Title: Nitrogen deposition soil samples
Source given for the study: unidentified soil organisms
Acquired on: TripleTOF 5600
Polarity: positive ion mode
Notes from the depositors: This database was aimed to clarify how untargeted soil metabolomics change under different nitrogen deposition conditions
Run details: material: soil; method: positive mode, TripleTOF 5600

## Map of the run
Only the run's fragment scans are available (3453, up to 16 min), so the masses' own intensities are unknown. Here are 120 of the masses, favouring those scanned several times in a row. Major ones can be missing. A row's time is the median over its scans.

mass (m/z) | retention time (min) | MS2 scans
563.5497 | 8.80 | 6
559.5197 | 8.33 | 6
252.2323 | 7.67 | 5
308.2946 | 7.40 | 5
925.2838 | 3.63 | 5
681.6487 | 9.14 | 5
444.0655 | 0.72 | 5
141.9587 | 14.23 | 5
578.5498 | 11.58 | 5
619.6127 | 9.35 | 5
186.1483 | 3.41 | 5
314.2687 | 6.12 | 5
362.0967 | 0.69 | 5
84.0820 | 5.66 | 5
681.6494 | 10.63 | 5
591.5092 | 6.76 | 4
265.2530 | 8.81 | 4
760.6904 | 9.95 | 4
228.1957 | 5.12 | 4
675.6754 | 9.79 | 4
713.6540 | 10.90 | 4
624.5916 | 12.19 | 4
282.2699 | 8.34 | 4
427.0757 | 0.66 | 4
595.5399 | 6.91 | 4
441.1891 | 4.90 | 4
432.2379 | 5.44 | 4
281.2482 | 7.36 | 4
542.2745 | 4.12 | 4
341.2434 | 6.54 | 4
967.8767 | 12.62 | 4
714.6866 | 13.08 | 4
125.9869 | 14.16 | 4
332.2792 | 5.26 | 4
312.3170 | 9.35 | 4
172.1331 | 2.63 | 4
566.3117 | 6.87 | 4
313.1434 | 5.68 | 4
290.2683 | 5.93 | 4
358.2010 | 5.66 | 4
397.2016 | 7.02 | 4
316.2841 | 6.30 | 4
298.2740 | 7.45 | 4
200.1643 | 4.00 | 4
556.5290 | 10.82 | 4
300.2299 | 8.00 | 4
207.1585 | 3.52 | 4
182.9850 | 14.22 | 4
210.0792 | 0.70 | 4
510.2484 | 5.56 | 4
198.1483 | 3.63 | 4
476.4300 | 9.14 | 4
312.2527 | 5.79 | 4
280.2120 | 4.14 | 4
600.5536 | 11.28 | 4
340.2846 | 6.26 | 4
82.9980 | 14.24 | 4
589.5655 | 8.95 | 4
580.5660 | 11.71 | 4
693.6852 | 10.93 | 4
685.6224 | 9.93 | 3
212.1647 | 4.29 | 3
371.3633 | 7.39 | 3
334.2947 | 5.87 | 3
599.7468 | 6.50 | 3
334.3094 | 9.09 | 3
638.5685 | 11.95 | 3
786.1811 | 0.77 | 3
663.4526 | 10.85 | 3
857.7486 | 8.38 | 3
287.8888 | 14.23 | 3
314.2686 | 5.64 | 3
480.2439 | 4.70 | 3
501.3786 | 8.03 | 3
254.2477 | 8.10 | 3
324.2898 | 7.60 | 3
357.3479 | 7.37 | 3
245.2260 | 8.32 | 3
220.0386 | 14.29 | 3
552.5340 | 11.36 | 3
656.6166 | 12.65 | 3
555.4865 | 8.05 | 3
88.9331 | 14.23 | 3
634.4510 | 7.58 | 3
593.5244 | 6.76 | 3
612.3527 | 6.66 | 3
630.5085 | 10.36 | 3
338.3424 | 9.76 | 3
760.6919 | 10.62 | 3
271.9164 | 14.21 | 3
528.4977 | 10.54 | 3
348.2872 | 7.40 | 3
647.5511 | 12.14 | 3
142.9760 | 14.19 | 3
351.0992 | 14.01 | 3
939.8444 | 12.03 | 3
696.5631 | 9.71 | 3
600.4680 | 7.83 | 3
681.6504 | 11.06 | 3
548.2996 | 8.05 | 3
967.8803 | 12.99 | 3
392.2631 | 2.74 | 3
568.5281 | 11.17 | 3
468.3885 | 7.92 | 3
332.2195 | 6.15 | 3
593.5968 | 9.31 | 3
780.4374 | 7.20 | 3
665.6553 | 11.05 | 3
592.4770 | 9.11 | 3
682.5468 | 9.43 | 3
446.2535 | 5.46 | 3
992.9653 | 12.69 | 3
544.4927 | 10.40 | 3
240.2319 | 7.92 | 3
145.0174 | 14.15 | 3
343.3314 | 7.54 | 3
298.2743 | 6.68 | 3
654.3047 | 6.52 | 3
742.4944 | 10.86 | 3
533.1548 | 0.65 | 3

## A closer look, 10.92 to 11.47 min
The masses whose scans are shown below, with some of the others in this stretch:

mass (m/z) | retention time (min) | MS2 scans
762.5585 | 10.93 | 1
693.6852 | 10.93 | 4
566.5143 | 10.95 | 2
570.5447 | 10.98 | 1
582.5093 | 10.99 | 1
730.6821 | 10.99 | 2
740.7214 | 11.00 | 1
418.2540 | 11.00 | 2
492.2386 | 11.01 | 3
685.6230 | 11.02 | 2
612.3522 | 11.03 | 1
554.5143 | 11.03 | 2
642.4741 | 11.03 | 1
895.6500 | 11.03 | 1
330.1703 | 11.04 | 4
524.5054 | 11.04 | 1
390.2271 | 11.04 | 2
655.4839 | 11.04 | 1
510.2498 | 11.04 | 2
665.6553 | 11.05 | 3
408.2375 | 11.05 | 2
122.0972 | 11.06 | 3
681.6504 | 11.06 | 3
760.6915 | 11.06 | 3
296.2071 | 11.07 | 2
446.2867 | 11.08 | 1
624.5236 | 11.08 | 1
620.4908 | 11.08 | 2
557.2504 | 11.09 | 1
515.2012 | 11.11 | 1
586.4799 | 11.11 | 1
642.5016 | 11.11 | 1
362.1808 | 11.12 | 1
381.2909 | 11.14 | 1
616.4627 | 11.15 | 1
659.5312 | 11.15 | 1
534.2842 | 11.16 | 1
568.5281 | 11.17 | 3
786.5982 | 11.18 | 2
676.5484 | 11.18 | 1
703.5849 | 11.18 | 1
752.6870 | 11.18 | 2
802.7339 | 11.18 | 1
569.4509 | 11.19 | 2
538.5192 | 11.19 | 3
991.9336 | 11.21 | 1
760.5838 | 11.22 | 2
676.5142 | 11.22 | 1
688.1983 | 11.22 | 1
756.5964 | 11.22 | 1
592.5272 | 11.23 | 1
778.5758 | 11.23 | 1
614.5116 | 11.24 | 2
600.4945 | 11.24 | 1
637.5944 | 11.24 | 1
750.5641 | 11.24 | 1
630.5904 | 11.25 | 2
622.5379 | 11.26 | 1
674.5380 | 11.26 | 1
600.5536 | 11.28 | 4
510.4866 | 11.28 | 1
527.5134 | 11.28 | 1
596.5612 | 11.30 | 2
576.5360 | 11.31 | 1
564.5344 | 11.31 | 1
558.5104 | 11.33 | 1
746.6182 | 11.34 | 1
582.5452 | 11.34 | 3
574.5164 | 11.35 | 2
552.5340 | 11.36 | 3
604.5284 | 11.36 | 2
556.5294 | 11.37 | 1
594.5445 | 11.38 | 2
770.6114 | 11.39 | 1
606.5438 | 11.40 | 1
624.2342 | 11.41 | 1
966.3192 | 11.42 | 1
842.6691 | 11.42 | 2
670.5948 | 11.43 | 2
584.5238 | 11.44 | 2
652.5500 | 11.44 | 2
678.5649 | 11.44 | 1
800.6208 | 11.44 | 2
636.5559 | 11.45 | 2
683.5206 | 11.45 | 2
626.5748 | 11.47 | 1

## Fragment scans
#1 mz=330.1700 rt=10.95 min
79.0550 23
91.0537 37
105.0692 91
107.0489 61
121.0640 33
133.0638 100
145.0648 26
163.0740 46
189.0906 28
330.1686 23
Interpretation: Formula C19H20O4, ion [M+NH4]+. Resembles 2,2`-{Methylenebis[(4,1-phenylene)oxymethylene]}bis(oxirane) (c1cc(OCC2CO2)ccc1Cc1ccc(OCC2CO2)cc1) but not peak for peak; possibly an isomer.
Peaks: m/z 330.1686 C19H24NO4+ (precursor) | m/z 189.0906 C12H13O2+ | m/z 145.0648 C10H9O+ | m/z 133.0638 C9H9O+ | m/z 121.0640 C8H9O+ | m/z 107.0489 C7H7O+ | m/z 91.0537 C7H7+ | m/z 79.0550 C6H7+

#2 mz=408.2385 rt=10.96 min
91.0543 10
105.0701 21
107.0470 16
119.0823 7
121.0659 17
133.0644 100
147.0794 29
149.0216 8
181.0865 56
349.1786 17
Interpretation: Likely formula C22H30O6 ([M+NH4]+, ion C22H34NO6+). (p = 0.99).
Peaks: m/z 181.0865 C10H13O3+ | m/z 147.0794 C10H11O+ | m/z 133.0644 C9H9O+ | m/z 105.0701 C8H9+ | m/z 91.0543 C7H7+

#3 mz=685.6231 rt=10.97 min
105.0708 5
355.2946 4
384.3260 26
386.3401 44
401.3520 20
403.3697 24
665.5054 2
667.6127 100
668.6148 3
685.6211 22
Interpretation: Best ion formula, uncertain: C44H81N2O3+. (p = 0.88). Likely class: Fatty Acyls.
Peaks: m/z 685.6211 C44H81N2O3+ (precursor) | m/z 667.6127 C44H79N2O2+ loss of H2O | m/z 403.3697 C26H47N2O+ | m/z 401.3520 C26H45N2O+ | m/z 386.3401 C26H44NO+ | m/z 384.3260 C26H42NO+ | m/z 105.0708 C8H9+

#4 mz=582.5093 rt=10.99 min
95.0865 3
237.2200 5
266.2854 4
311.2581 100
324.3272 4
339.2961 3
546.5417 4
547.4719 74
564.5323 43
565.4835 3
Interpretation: DG 16:1_16:1, C35H64O5, [M+NH4]+; diacylglycerol by its class-specific fragments.
Peaks: m/z 547.4719 C35H63O4+ loss of H2O + NH3 | m/z 311.2581 C19H35O3+ | m/z 237.2200 C16H29O+

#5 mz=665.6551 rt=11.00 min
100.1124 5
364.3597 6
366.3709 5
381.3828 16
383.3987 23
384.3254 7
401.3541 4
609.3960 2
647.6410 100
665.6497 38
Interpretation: Likely formula C42H84N2O3 ([M+H]+, ion C42H85N2O3+). (p = 0.99). Likely class: Fatty Acyls.
Candidates for C42H84N2O3 [M+H]+, with the chance of each: CCCCCCCCCCCCCCCCCC(=O)NCCCCCCNC(=O)CCCCCCCCCCC(O)CCCCCC (in silico) (16%) | CCCCCCCCCCCCCCCCCC(=O)NCCCCCCNC(=O)CC(O)CCCCCCCCCCCCCCC (in silico) (4%) | none of these (80%)
Peaks: m/z 665.6497 C42H85N2O3+ (precursor) | m/z 647.6410 C42H83N2O2+ loss of H2O | m/z 383.3987 C24H51N2O+ | m/z 381.3828 C24H49N2O+ | m/z 366.3709 C24H48NO+ | m/z 100.1124 C6H14N+

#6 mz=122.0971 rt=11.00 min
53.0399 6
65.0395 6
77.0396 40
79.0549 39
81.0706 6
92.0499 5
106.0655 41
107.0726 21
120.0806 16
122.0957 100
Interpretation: Likely formula C8H11N ([M+H]+, ion C8H12N+). (p = 0.98). Likely class: Pyridines and derivatives.
Candidates for C8H11N [M+H]+, with the chance of each: 2,4,6-Trimethylpyridine, Cc1cc(C)nc(C)c1 (15%) | 2,3,6-trimethylpyridine, Cc1ccc(C)c(C)n1 (6%) | 2,3,5-Trimethylpyridine, Cc1cnc(C)c(C)c1 (4%) | none of these (75%)
Peaks: m/z 122.0957 C8H12N+ (precursor) | m/z 107.0726 C7H9N+• | m/z 106.0655 C7H8N+ loss of CH4 | m/z 92.0499 C6H6N+ loss of C2H6 | m/z 81.0706 C6H9+ loss of C2H3N | m/z 79.0549 C6H7+ loss of C2H5N | m/z 77.0396 C6H5+ loss of C2H7N | m/z 65.0395 C5H5+ loss of C3H7N

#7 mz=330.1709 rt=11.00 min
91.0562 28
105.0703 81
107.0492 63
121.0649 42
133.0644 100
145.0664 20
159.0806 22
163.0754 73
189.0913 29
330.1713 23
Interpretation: C19H20O4, [M+NH4]+: 2,2`-{Methylenebis[(4,1-phenylene)oxymethylene]}bis(oxirane) or an isomer (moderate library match). c1cc(OCC2CO2)ccc1Cc1ccc(OCC2CO2)cc1.
Peaks: m/z 330.1713 C19H24NO4+ (precursor) | m/z 189.0913 C12H13O2+ | m/z 163.0754 C10H11O2+ | m/z 159.0806 C11H11O+ | m/z 133.0644 C9H9O+ | m/z 121.0649 C8H9O+ | m/z 107.0492 C7H7O+

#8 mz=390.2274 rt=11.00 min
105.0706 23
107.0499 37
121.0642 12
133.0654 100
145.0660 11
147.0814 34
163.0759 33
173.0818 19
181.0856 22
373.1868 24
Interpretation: Ion formula C22H32NO5+; adduct and structure open. (p = 0.99).
Peaks: m/z 181.0856 C10H13O3+ | m/z 173.0818 C8H13O4+ | m/z 163.0759 C10H11O2+ | m/z 147.0814 C10H11O+ | m/z 133.0654 C9H9O+ | m/z 121.0642 C8H9O+ | m/z 107.0499 C7H7O+ | m/z 105.0706 C8H9+

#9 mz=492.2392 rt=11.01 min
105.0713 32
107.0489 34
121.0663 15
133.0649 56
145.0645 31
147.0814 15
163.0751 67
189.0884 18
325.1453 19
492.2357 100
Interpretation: Ion formula C29H34NO6+; adduct and structure open. (p = 0.99).
Peaks: m/z 492.2357 C29H34NO6+ (precursor) | m/z 163.0751 C10H11O2+ | m/z 147.0814 C10H11O+ | m/z 145.0645 C10H9O+ | m/z 133.0649 C9H9O+ | m/z 107.0489 C7H7O+

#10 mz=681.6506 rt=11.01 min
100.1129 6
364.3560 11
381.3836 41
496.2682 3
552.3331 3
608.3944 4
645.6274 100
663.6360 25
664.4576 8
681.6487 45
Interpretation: Ion formula C42H85N2O4+; adduct and structure open. (p = 0.98). Likely class: Fatty Acyls.
Peaks: m/z 681.6487 C42H85N2O4+ (precursor) | m/z 663.6360 C42H83N2O3+ loss of H2O | m/z 645.6274 C42H81N2O2+ loss of 2 H2O | m/z 381.3836 C24H49N2O+ | m/z 364.3560 C24H46NO+ | m/z 100.1129 C6H14N+

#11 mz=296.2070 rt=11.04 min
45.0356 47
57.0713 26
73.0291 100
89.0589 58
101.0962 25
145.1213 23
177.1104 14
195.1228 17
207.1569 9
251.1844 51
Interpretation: Likely formula C13H26O6 ([M+NH4]+, ion C13H30NO6+). (p = 0.92).
Candidates for C13H26O6 [M+NH4]+, with the chance of each: CCCCOCCOCCOCCOCCOC=O (in silico) (22%) | none of these (78%)
Peaks: m/z 251.1844 C12H27O5+ loss of CH3NO | m/z 195.1228 C8H19O5+ | m/z 145.1213 C8H17O2+ | m/z 101.0962 C6H13O+ | m/z 89.0589 C4H9O2+ | m/z 73.0291 C3H5O2+

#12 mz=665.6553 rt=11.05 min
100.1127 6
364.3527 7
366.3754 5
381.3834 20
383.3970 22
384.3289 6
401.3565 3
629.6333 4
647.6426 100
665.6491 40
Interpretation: Ion formula C42H85N2O3+; adduct and structure open. (p = 1.00). Likely class: Fatty Acyls.
Peaks: m/z 665.6491 C42H85N2O3+ (precursor) | m/z 647.6426 C42H83N2O2+ loss of H2O | m/z 383.3970 C24H51N2O+ | m/z 381.3834 C24H49N2O+ | m/z 100.1127 C6H14N+

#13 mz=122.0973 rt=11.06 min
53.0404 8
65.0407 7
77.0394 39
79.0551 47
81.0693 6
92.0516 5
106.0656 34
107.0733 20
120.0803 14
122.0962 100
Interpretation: Likely formula C8H11N ([M+H]+, ion C8H12N+). (p = 0.99). Likely class: Pyridines and derivatives.
Candidates for C8H11N [M+H]+, with the chance of each: 2,4,6-Trimethylpyridine, Cc1cc(C)nc(C)c1 (15%) | 2,3,6-trimethylpyridine, Cc1ccc(C)c(C)n1 (6%) | 2,3,5-Trimethylpyridine, Cc1cnc(C)c(C)c1 (4%) | none of these (75%)
Peaks: m/z 122.0962 C8H12N+ (precursor) | m/z 107.0733 C7H9N+• | m/z 106.0656 C7H8N+ loss of CH4 | m/z 81.0693 C6H9+ loss of C2H3N | m/z 79.0551 C6H7+ loss of C2H5N | m/z 77.0394 C6H5+ loss of C2H7N

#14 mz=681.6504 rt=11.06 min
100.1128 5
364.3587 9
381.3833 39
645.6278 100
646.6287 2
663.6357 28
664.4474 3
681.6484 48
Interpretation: Likely formula C42H84N2O4 ([M+H]+, ion C42H85N2O4+). (p = 0.98).
Peaks: m/z 681.6484 C42H85N2O4+ (precursor) | m/z 663.6357 C42H83N2O3+ loss of H2O | m/z 645.6278 C42H81N2O2+ loss of 2 H2O | m/z 381.3833 C24H49N2O+ | m/z 364.3587 C24H46NO+ | m/z 100.1128 C6H14N+

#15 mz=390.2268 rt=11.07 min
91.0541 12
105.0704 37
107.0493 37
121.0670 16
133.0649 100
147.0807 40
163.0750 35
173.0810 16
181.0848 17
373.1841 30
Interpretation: Ion formula C22H32NO5+; adduct and structure open. (p = 0.99).
Peaks: m/z 181.0848 C10H13O3+ | m/z 173.0810 C8H13O4+ | m/z 163.0750 C10H11O2+ | m/z 147.0807 C10H11O+ | m/z 133.0649 C9H9O+ | m/z 107.0493 C7H7O+ | m/z 105.0704 C8H9+ | m/z 91.0541 C7H7+

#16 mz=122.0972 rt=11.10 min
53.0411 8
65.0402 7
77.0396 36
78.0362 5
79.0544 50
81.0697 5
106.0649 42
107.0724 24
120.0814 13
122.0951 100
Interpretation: Likely formula C8H11N ([M+H]+, ion C8H12N+). (p = 0.99).
Candidates for C8H11N [M+H]+, with the chance of each: 2,4,6-Trimethylpyridine, Cc1cc(C)nc(C)c1 (15%) | 2,3,6-trimethylpyridine, Cc1ccc(C)c(C)n1 (6%) | 2,3,5-Trimethylpyridine, Cc1cnc(C)c(C)c1 (4%) | none of these (75%)
Peaks: m/z 122.0951 C8H12N+ (precursor) | m/z 107.0724 C7H9N+• | m/z 106.0649 C7H8N+ loss of CH4 | m/z 81.0697 C6H9+ loss of C2H3N | m/z 79.0544 C6H7+ loss of C2H5N | m/z 77.0396 C6H5+ loss of C2H7N

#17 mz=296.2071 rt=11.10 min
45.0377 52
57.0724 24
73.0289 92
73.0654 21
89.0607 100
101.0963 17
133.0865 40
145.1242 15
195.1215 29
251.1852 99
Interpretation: Likely formula C13H26O6 ([M+NH4]+, ion C13H30NO6+). (p = 0.91).
Candidates for C13H26O6 [M+NH4]+, with the chance of each: CCCCOCCOCCOCCOCCOC=O (in silico) (22%) | none of these (78%)
Peaks: m/z 251.1852 C12H27O5+ loss of CH3NO | m/z 195.1215 C8H19O5+ | m/z 133.0865 C6H13O3+ | m/z 101.0963 C6H13O+ | m/z 89.0607 C4H9O2+ | m/z 73.0654 C4H9O+ | m/z 73.0289 C3H5O2+

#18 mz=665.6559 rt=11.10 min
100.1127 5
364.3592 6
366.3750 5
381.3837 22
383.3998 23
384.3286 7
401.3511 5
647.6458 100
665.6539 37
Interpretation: Likely formula C42H84N2O3 ([M+H]+, ion C42H85N2O3+). (p = 1.00). Likely class: Fatty Acyls.
Candidates for C42H84N2O3 [M+H]+, with the chance of each: CCCCCCCCCCCCCCCCCC(=O)NCCCCCCNC(=O)CCCCCCCCCCC(O)CCCCCC (in silico) (16%) | CCCCCCCCCCCCCCCCCC(=O)NCCCCCCNC(=O)CC(O)CCCCCCCCCCCCCCC (in silico) (4%) | none of these (80%)
Peaks: m/z 665.6539 C42H85N2O3+ (precursor) | m/z 647.6458 C42H83N2O2+ loss of H2O | m/z 383.3998 C24H51N2O+ | m/z 381.3837 C24H49N2O+ | m/z 366.3750 C24H48NO+ | m/z 364.3592 C24H46NO+ | m/z 100.1127 C6H14N+

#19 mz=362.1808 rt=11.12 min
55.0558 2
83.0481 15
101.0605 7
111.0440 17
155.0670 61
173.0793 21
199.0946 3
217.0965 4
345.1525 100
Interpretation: Likely formula C16H24O8 ([M+NH4]+, ion C16H28NO8+). (p = 0.98). Likely class: Carboxylic acids and derivatives.
Candidates for C16H24O8 [M+NH4]+, with the chance of each: 1,4,11,14-tetraoxacycloicosane-5,10,15,20-tetrone, O=C1CCCCC(=O)OCCOC(=O)CCCCC(=O)OCCO1 (33%) | 1,6,11,16-tetraoxacycloicosane-2,5,12,15-tetrone, O=C1CCC(=O)OCCCCOC(=O)CCC(=O)OCCCCO1 (3%) | none of these (64%)
Peaks: m/z 345.1525 C16H25O8+ loss of NH3 | m/z 111.0440 C6H7O2+ | m/z 101.0605 C5H9O2+ | m/z 83.0481 C5H7O+

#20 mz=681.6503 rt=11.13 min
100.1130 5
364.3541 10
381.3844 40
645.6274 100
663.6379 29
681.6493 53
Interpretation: Likely formula C42H84N2O4 ([M+H]+, ion C42H85N2O4+). (p = 0.98). Likely class: Fatty Acyls.
Peaks: m/z 681.6493 C42H85N2O4+ (precursor) | m/z 663.6379 C42H83N2O3+ loss of H2O | m/z 645.6274 C42H81N2O2+ loss of 2 H2O | m/z 381.3844 C24H49N2O+ | m/z 100.1130 C6H14N+

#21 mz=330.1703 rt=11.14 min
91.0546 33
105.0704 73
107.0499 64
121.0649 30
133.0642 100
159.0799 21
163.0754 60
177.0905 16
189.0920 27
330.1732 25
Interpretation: [M+NH4]+ of C19H20O4. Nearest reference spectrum 2,2`-{Methylenebis[(4,1-phenylene)oxymethylene]}bis(oxirane), C1OC1COc1ccc(Cc2ccc(OCC3CO3)cc2)cc1; the fit is partial, so an isomer is as likely.
Peaks: m/z 330.1732 C19H24NO4+ (precursor) | m/z 189.0920 C12H13O2+ | m/z 163.0754 C10H11O2+ | m/z 159.0799 C11H11O+ | m/z 133.0642 C9H9O+ | m/z 121.0649 C8H9O+ | m/z 107.0499 C7H7O+ | m/z 91.0546 C7H7+

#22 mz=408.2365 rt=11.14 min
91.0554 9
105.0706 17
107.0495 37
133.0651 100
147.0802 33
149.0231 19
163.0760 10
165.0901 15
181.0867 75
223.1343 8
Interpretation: Likely formula C22H30O6 ([M+NH4]+, ion C22H34NO6+). (p = 0.99).
Peaks: m/z 181.0867 C10H13O3+ | m/z 165.0901 C10H13O2+ | m/z 163.0760 C10H11O2+ | m/z 149.0231 C8H5O3+ | m/z 147.0802 C10H11O+ | m/z 133.0651 C9H9O+ | m/z 107.0495 C7H7O+ | m/z 105.0706 C8H9+

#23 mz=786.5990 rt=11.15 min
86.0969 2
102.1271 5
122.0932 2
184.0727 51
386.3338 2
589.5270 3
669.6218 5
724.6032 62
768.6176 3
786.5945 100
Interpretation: Level 3: PC 36:2 | C44H84NO8P | [M+H]+.
Peaks: m/z 786.5945 C44H85NO8P+ (precursor) | m/z 184.0727 C5H15NO4P+ | m/z 102.1271 C6H16N+

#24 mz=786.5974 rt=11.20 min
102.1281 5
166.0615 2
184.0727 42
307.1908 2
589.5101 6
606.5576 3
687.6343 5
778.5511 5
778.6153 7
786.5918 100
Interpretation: phosphatidylcholine; PC 36:2; C44H84NO8P; [M+H]+. Sum composition; the individual chains are not resolved.
Peaks: m/z 786.5918 C44H85NO8P+ (precursor) | m/z 307.1908 C18H27O4+ | m/z 184.0727 C5H15NO4P+ | m/z 102.1281 C6H16N+

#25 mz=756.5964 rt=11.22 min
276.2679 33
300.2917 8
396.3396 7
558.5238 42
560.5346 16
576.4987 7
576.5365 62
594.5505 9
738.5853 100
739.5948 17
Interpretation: Likely formula C43H81NO9 ([M+H]+, ion C43H82NO9+). (p = 0.97).
Peaks: m/z 739.5948 C43H81NO8+• | m/z 738.5853 C43H80NO8+ loss of H2O | m/z 576.5365 C37H70NO3+ | m/z 576.4987 C36H66NO4+ | m/z 560.5346 C41H68+• | m/z 558.5238 C37H68NO2+ | m/z 276.2679 C19H34N+

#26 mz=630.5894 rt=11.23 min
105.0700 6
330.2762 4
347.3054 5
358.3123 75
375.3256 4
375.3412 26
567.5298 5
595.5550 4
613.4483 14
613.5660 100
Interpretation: [M+NH4]+ of C40H72N2O2; a weak lead is CCCCCCCCCCCCCCCC(=O)NCc1cccc(CNC(=O)CCCCCCCCCCCCCCC)c1 or something close to it. (p = 0.68).
Peaks: m/z 613.5660 C40H73N2O2+ loss of NH3 | m/z 375.3256 C25H43O2+ | m/z 358.3123 C24H40NO+ | m/z 347.3054 C22H39N2O+ | m/z 105.0700 C8H9+

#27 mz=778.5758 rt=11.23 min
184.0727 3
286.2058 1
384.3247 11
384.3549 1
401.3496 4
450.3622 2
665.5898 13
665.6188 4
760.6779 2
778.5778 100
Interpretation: Elutes with scan 25, and the two masses fit one molecule, C43H81NO9, as [M+H]+ there and [M+Na]+ here. That would make the ion C43H81NNaO9+.

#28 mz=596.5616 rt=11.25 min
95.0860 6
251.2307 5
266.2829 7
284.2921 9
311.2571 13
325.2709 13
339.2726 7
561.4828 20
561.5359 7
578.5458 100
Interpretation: Ion formula C37H74NO4+; adduct and structure open.

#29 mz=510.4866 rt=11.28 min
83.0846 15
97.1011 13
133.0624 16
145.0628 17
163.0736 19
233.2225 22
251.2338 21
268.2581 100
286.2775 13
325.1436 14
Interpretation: By mass alone: 97.1011 C7H13+, 83.0846 C6H11+. No formula scored well. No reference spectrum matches.

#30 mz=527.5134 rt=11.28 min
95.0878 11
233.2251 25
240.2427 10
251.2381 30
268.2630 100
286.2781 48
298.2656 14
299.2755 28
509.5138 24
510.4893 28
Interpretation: Best ion formula, uncertain: C32H67N2O3+. A better scan would help confirm this. (p = 0.77).
Peaks: m/z 510.4893 C32H64NO3+ loss of NH3 | m/z 268.2630 C17H34NO+ | m/z 251.2381 C17H31O+ | m/z 233.2251 C17H29+

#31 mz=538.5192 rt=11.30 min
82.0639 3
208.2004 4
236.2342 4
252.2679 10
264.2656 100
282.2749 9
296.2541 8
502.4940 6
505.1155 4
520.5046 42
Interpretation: Ion formula C34H68NO3+; adduct and structure open. A better scan would help confirm this. Some main peaks are unassigned, so the spectrum may be mixed.

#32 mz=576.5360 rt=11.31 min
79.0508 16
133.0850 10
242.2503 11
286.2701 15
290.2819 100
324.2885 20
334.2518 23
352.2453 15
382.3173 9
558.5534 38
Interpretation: Best ion formula, uncertain: C37H70NO3+. A better scan would help confirm this.

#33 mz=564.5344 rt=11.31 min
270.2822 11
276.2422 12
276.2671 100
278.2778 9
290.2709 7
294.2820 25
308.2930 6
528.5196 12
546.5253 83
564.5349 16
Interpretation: Likely formula C36H69NO3 ([M+H]+, ion C36H70NO3+). (p = 0.92). Likely class: Sphingolipids. A better scan would help confirm this.
Peaks: m/z 564.5349 C36H70NO3+ (precursor) | m/z 546.5253 C36H68NO2+ loss of H2O | m/z 308.2930 C20H38NO+ | m/z 276.2671 C19H34N+

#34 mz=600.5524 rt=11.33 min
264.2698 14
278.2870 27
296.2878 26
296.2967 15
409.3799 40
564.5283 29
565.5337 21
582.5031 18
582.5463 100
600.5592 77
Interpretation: Best ion formula, uncertain: C36H74NO5+. A better scan would help confirm this.

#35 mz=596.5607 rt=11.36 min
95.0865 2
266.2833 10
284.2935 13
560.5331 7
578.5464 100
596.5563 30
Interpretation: Likely formula C37H73NO4 ([M+H]+, ion C37H74NO4+). (p = 0.98). Likely class: Sphingolipids.
Peaks: m/z 596.5563 C37H74NO4+ (precursor) | m/z 578.5464 C37H72NO3+ loss of H2O | m/z 284.2935 C18H38NO+ | m/z 266.2833 C18H36N+

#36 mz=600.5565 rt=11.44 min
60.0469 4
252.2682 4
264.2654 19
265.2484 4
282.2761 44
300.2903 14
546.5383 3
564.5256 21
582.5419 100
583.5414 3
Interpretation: Best ion formula, uncertain: C36H74NO5+. This ion alone may not settle the call. (p = 0.83).
Peaks: m/z 582.5419 C36H72NO4+ loss of H2O | m/z 300.2903 C18H38NO2+ | m/z 252.2682 C17H34N+

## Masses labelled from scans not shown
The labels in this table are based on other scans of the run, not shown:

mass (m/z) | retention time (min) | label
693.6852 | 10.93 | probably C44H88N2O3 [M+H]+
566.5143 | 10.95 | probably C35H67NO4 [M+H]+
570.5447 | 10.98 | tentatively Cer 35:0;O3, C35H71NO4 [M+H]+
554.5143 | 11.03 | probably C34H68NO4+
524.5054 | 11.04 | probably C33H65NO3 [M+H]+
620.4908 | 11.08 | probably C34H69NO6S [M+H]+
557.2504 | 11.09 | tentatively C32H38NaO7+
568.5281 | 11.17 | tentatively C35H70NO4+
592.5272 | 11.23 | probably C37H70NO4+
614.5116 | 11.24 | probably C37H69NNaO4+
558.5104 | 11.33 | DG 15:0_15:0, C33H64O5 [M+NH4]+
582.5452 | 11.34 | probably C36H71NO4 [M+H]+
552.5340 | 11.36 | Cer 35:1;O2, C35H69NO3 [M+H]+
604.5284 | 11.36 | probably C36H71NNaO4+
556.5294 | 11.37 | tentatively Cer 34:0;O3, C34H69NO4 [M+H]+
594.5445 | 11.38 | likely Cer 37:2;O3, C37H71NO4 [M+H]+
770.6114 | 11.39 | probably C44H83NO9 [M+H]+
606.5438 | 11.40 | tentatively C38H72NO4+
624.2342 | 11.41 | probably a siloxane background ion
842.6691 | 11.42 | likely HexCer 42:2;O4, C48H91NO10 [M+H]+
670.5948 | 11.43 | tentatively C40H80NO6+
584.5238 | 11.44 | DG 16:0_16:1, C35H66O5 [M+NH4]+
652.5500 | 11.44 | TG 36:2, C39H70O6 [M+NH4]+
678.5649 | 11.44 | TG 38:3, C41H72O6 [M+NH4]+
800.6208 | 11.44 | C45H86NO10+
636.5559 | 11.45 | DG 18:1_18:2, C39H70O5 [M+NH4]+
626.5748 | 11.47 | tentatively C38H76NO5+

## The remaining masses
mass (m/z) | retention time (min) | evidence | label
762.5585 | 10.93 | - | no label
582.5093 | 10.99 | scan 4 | DG 16:1_16:1, C35H64O5 [M+NH4]+
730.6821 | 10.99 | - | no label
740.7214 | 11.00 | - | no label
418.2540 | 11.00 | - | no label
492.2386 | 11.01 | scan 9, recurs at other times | C29H34NO6+ (perhaps background, or a peak's tail)
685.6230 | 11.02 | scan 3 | tentatively C44H81N2O3+
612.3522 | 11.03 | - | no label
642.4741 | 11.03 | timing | probably [M+Na]+ of the molecule that gives 620.4908 (C34H69NO6S)
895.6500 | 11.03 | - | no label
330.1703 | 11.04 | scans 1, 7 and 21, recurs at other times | tentatively 2,2`-{Methylenebis[(4,1-phenylene)oxymethylene]}bis(oxirane) or an isomer, C19H20O4 [M+NH4]+, usually a lab contaminant (perhaps background, or a peak's tail)
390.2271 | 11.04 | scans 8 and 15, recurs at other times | C22H32NO5+ (perhaps background, or a peak's tail)
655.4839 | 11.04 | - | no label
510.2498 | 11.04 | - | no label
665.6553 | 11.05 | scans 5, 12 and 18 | probably C42H84N2O3 [M+H]+
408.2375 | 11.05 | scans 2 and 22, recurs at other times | probably C22H30O6 [M+NH4]+ (perhaps background, or a peak's tail)
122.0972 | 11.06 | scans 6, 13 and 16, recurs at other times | probably C8H11N [M+H]+ (perhaps background, or a peak's tail)
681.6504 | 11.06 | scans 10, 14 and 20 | probably C42H84N2O4 [M+H]+
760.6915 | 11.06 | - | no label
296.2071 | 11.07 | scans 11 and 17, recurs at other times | probably C13H26O6 [M+NH4]+ (perhaps background, or a peak's tail)
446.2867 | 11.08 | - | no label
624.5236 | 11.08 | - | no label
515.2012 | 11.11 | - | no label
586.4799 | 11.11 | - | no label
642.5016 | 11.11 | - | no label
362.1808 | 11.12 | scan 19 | probably C16H24O8 [M+NH4]+
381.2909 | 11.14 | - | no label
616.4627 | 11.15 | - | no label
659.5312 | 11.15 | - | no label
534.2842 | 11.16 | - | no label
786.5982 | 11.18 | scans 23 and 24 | PC 36:2, C44H84NO8P [M+H]+
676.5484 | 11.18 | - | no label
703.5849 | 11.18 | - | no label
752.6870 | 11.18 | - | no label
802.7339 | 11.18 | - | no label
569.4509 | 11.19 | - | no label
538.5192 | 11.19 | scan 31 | probably C34H68NO3+ (the spectrum may be mixed)
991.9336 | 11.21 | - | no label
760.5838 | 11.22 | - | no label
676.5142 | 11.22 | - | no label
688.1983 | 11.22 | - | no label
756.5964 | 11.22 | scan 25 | probably C43H81NO9 [M+H]+
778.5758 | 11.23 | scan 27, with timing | probably [M+Na]+ of the molecule that gives 756.5964 (C43H81NO9)
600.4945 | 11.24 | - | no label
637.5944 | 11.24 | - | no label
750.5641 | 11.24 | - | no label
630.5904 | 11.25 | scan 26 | tentatively CCCCCCCCCCCCCCCC(=O)NCc1cccc(CNC(=O)CCCCCCCCCCCCCCC)c1 or an isomer, C40H72N2O2 [M+NH4]+
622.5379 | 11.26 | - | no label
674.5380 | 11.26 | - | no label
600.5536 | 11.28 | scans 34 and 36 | tentatively C36H74NO5+
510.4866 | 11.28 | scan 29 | no label
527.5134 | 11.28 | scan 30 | tentatively C32H67N2O3+
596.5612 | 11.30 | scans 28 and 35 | probably C37H73NO4 [M+H]+
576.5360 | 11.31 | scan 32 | tentatively C37H70NO3+
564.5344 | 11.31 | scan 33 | probably C36H69NO3 [M+H]+
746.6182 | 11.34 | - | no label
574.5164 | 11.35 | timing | probably [M+Na]+ of the molecule that gives 552.5340 (Cer 35:1;O2)
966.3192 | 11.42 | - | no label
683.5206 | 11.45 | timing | probably [M+Na]+ of the molecule that gives 678.5649 (TG 38:3)

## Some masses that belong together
- At 11.08 min, 2 masses probably come from one molecule, C34H69NO6S: 620.4908 [M+H]+ and 642.4741 [M+Na]+.
- At 11.22 min, 2 masses probably come from one molecule, C43H81NO9: 756.5964 [M+H]+ and 778.5758 [M+Na]+.
- At 11.36 min, 2 masses probably come from one molecule, Cer 35:1;O2 (C35H69NO3): 552.5340 [M+H]+ and 574.5164 [M+Na]+.
- At 11.44 min, 2 masses probably come from one molecule, TG 38:3 (C41H72O6): 678.5649 [M+NH4]+ and 683.5206 [M+Na]+.